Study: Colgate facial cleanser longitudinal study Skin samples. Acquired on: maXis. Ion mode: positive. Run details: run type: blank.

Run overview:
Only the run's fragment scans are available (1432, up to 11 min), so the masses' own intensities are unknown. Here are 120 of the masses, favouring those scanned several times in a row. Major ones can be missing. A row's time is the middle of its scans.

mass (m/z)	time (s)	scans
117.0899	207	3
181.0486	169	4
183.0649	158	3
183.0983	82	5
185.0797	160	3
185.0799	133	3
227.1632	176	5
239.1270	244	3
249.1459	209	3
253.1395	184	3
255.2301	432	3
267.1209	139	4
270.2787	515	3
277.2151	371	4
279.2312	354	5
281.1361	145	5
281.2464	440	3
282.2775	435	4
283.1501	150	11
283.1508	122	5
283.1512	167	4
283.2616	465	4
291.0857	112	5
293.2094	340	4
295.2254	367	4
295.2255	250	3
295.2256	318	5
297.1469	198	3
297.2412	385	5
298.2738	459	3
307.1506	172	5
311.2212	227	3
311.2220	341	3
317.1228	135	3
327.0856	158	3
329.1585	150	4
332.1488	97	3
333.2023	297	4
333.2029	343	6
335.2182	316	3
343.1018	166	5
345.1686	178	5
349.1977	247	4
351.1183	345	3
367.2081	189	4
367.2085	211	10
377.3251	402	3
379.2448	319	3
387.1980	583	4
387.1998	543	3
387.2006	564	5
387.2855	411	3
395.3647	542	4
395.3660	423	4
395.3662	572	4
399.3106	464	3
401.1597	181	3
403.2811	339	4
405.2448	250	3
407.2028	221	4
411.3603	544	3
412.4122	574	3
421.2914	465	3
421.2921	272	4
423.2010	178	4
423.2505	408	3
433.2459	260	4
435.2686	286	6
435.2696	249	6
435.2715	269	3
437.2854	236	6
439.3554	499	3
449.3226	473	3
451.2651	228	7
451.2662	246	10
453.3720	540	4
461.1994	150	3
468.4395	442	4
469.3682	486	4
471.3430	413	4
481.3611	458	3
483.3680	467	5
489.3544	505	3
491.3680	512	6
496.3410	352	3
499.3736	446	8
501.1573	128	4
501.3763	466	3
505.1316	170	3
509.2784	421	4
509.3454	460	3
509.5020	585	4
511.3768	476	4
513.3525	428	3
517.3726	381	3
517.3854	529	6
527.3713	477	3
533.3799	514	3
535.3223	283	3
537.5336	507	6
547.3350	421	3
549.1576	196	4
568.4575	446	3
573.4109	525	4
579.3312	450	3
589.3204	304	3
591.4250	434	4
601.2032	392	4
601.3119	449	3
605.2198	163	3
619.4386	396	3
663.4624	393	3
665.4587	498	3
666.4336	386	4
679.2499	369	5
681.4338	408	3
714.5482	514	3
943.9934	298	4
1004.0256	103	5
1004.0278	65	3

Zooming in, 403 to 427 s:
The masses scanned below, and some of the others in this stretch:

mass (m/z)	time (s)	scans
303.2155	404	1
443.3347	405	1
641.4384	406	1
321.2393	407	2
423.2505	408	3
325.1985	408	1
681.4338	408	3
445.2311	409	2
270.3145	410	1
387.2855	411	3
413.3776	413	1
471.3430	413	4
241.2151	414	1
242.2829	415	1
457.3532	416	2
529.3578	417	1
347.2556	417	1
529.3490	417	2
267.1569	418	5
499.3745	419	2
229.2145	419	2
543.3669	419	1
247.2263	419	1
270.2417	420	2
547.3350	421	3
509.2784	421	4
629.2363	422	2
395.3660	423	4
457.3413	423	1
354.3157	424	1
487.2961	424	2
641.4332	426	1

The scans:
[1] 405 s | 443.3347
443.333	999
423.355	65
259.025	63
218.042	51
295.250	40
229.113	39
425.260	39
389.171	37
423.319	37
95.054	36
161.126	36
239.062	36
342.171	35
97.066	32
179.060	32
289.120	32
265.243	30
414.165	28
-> Ion formula probably C23H48NaO6+. Another ion of the same compound would help confirm this.

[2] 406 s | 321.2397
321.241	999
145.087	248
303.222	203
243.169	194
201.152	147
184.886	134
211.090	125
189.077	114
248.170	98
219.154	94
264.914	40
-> Ion formula probably C20H33O3+. This scan alone may not settle the call.

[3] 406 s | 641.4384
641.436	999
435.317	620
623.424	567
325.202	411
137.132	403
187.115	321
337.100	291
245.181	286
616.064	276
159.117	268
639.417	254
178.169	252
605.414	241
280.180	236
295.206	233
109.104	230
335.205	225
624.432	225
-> Precursor loses H2O to 623.424, 2 H2O to 605.414. Fragments with one fitting formula: 159.117 C12H15+.

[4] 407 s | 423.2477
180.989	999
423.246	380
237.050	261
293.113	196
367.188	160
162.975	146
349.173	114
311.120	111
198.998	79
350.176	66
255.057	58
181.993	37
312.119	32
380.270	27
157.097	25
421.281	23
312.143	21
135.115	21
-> Likely formula C20H39O7P ([M+H]+, ion C20H40O7P+). This scan alone may not settle the call.
Ranked candidates for C20H39O7P [M+H]+:
  dibutyl 2-dibutoxyphosphorylbutanedioate, CCCCOC(=O)CC(C(=O)OCCCC)P(=O)(OCCCC)OCCCC (0.27)
  (1,4-dioctoxy-1,4-dioxobutan-2-yl)phosphonic acid, CCCCCCCCOC(=O)CC(C(=O)OCCCCCCCC)P(=O)(O)O (0.05)
  not listed (0.68)
Peak formulas, by exact mass:
  180.989 = C4H6O6P+
  237.050 = C8H14O6P+ (C12H26O lost)
  293.113 = C12H22O6P+ (C8H18O lost)
  367.188 = C16H32O7P+ (C4H8 lost)
  423.246 = precursor

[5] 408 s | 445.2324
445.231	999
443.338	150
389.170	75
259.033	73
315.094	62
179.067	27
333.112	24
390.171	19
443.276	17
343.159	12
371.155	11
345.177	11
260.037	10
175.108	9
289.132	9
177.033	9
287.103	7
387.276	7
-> Appears at about the same time as scan 4, and together they fit one molecule, C20H39O7P, as [M+H]+ there and [M+Na]+ here. That would make the ion C20H39NaO7P+.

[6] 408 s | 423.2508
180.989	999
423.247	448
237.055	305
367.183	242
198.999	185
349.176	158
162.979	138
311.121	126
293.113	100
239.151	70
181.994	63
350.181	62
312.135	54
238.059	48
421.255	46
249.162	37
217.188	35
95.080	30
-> [M+H]+ of C20H39O7P, probably dibutyl 2-dibutoxyphosphorylbutanedioate, CCCCOC(=O)CC(C(=O)OCCCC)P(=O)(OCCCC)OCCCC.
Ranked candidates for C20H39O7P [M+H]+:
  dibutyl 2-dibutoxyphosphorylbutanedioate, CCCCOC(=O)CC(C(=O)OCCCC)P(=O)(OCCCC)OCCCC (0.74)
  not listed (0.26)
Peak formulas, by exact mass:
  162.979 = C4H4O5P+
  180.989 = C4H6O6P+
  198.999 = C4H8O7P+
  293.113 = C12H22O6P+ (C8H18O lost)
  349.176 = C16H30O6P+ (C4H10O lost)
  423.247 = precursor

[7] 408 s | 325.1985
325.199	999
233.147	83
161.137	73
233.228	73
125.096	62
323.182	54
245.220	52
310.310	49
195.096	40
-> Composition C16H30NaO5+; not identified further. Another ion of the same compound would help confirm this.

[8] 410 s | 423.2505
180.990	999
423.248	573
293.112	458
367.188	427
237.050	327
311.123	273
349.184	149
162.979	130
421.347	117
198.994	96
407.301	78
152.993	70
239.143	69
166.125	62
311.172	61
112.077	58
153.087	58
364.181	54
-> [M+H]+ of C20H39O7P, probably dibutyl 2-dibutoxyphosphorylbutanedioate, CCCCOC(=O)CC(C(=O)OCCCC)P(=O)(OCCCC)OCCCC.
Ranked candidates for C20H39O7P [M+H]+:
  dibutyl 2-dibutoxyphosphorylbutanedioate, CCCCOC(=O)CC(C(=O)OCCCC)P(=O)(OCCCC)OCCCC (0.74)
  not listed (0.26)
Peak formulas, by exact mass:
  152.993 = C3H6O5P+
  162.979 = C4H4O5P+
  180.990 = C4H6O6P+
  293.112 = C12H22O6P+ (C8H18O lost)
  311.123 = C12H24O7P+ (C8H16 lost)
  367.188 = C16H32O7P+ (C4H8 lost)
  423.248 = precursor

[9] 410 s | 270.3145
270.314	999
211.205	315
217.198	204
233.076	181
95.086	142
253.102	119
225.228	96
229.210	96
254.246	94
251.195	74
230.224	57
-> Ion formula probably C18H40N+.

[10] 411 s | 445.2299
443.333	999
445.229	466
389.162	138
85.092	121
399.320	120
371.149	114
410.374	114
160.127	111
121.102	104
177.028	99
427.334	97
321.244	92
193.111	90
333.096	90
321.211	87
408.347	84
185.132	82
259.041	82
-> Elutes with scan 6, and together they fit one molecule, C20H39O7P, as [M+H]+ there and [M+Na]+ here. So this ion is probably C20H39NaO7P+.

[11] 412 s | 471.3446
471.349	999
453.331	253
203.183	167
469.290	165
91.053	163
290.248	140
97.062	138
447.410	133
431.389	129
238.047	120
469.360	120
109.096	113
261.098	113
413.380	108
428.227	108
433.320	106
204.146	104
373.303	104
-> Ion formula probably C30H47O4+. Much of the strong signal is not assigned to this ion.

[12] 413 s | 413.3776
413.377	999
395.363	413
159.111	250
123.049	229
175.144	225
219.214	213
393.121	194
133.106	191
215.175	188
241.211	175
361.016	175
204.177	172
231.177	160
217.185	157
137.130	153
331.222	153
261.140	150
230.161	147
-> Ion formula probably C29H49O+. Much of the strong signal is not assigned to this ion.

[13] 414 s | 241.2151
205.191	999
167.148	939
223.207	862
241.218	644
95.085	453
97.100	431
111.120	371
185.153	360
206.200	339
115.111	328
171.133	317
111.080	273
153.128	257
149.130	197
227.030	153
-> Likely formula C15H28O2 ([M+H]+, ion C15H29O2+).

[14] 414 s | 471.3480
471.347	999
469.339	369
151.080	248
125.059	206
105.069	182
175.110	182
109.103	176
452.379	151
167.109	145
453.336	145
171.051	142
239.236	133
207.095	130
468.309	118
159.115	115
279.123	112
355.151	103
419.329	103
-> Ion formula probably C30H47O4+.

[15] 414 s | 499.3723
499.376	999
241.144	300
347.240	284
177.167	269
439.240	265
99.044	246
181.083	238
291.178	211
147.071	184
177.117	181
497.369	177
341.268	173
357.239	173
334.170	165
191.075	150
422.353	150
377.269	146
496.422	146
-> Ion formula probably C30H52NaO4+. This scan alone may not settle the call.

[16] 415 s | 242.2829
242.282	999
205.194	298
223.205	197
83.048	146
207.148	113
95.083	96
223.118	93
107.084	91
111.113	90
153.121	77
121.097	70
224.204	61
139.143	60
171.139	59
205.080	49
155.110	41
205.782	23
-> Ion formula probably C16H36N+. This scan alone may not settle the call.

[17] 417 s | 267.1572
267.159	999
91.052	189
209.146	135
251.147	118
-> Ion formula probably C15H23O4+. This scan alone may not settle the call.

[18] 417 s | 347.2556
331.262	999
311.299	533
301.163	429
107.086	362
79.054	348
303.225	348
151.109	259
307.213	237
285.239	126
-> Fragments with one fitting formula: 107.086 C8H11+, 79.054 C6H7+.

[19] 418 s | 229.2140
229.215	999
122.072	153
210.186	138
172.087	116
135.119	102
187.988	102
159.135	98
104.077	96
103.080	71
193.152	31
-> Ion formula probably C14H29O2+. This scan alone may not settle the call.

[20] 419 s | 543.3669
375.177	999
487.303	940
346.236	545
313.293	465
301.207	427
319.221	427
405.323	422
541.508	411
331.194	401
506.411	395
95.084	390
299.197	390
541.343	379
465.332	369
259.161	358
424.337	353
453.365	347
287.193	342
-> Ion formula probably C33H51O6+. This scan alone may not settle the call.

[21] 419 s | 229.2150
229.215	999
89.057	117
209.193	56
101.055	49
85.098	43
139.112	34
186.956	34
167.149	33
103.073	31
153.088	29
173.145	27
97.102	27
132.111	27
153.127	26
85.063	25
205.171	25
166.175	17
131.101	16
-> Composition C14H29O2+; not identified further. This scan alone may not settle the call.

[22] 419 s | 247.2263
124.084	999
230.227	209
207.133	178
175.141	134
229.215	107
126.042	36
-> Ion formula probably C14H31O3+. This scan alone may not settle the call. Much of the strong signal is not assigned to this ion.

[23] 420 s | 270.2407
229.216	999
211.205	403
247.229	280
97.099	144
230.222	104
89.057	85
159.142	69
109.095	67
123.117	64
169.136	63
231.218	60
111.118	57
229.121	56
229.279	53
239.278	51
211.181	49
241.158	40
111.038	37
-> Composition C16H32NO2+; not identified further. This scan alone may not settle the call.
Peak formulas, by exact mass:
  111.118 = C8H15+ (C8H17NO2 lost)
  123.117 = C9H15+ (C7H17NO2 lost)
  211.205 = C14H27O+ (C2H5NO lost)
  229.216 = C14H29O2+ (C2H3N lost)

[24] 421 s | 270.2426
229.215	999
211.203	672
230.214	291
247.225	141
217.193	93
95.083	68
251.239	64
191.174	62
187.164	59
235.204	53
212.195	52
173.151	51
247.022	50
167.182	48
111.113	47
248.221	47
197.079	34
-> Composition C16H32NO2+; not identified further. This scan alone may not settle the call. Much of the strong signal is not assigned to this ion.

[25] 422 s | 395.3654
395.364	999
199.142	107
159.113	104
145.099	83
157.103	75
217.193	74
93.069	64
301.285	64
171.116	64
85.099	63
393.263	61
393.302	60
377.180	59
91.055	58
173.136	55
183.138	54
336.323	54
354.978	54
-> Ion formula probably C29H47+. This scan alone may not settle the call.

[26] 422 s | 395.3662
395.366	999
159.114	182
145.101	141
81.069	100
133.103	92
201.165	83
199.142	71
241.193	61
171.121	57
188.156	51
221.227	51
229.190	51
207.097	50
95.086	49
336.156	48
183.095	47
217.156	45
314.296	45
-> Ion formula probably C29H47+. This scan alone may not settle the call.

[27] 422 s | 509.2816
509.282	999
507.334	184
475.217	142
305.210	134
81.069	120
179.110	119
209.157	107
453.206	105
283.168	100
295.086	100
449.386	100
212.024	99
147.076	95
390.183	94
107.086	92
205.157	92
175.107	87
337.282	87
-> Ion formula probably C29H43NaO4P+. Another ion of the same compound would help confirm this.

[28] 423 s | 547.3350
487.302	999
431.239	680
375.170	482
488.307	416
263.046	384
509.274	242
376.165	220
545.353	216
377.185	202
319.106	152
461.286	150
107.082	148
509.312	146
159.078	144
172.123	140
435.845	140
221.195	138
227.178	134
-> Unassigned.

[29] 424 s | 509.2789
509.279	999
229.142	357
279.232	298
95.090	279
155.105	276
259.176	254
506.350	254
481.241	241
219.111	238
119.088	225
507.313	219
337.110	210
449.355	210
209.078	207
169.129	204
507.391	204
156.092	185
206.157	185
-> Ion formula probably C29H43NaO4P+. Another ion of the same compound would help confirm this. Much of the strong signal is not assigned to this ion.

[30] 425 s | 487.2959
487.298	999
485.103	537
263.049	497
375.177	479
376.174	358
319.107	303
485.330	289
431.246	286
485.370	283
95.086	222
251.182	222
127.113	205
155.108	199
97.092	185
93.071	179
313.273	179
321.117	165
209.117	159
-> Ion formula probably C29H44O4P+. This scan alone may not settle the call.

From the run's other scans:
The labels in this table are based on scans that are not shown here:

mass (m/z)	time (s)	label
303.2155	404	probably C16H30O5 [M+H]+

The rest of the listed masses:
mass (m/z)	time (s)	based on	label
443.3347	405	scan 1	tentatively C23H48NaO6+
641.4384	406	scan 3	unknown
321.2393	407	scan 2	tentatively C20H33O3+
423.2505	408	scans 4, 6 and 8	likely dibutyl 2-dibutoxyphosphorylbutanedioate, C20H39O7P [M+H]+, usually a lab contaminant
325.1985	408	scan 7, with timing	probably [M+Na]+ of the molecule that gives 303.2155 (C16H30O5)
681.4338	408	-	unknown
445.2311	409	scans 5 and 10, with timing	probably [M+Na]+ of the molecule that gives 423.2505 (likely dibutyl 2-dibutoxyphosphorylbutanedioate), usually a lab contaminant
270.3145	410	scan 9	tentatively C18H40N+
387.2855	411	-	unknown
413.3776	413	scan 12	tentatively C29H49O+ (the spectrum may be mixed)
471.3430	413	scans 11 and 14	tentatively C30H47O4+ (the spectrum may be mixed)
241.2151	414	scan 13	probably C15H28O2 [M+H]+
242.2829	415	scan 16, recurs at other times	tentatively C16H36N+ (perhaps background, or a peak's tail)
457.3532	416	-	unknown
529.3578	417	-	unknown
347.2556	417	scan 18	unknown
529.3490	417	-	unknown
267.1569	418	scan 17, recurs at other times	tentatively C15H23O4+ (perhaps background, or a peak's tail)
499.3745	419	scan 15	tentatively C30H52NaO4+
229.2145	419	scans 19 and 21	tentatively C14H29O2+
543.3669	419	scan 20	tentatively C33H51O6+
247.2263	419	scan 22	tentatively C14H31O3+ (the spectrum may be mixed)
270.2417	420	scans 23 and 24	probably C16H32NO2+
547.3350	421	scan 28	unknown
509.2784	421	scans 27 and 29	tentatively C29H43NaO4P+
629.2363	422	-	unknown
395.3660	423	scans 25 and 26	tentatively C29H47+
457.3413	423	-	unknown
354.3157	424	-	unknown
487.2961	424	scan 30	tentatively C29H44O4P+
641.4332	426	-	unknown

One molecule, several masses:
- At 404 s, 2 masses probably come from one molecule, C16H30O5: 303.2155 [M+H]+ and 325.1985 [M+Na]+.
- At 408 s, 2 masses probably come from one molecule, likely dibutyl 2-dibutoxyphosphorylbutanedioate (C20H39O7P), usually a lab contaminant: 423.2505 [M+H]+ and 445.2311 [M+Na]+.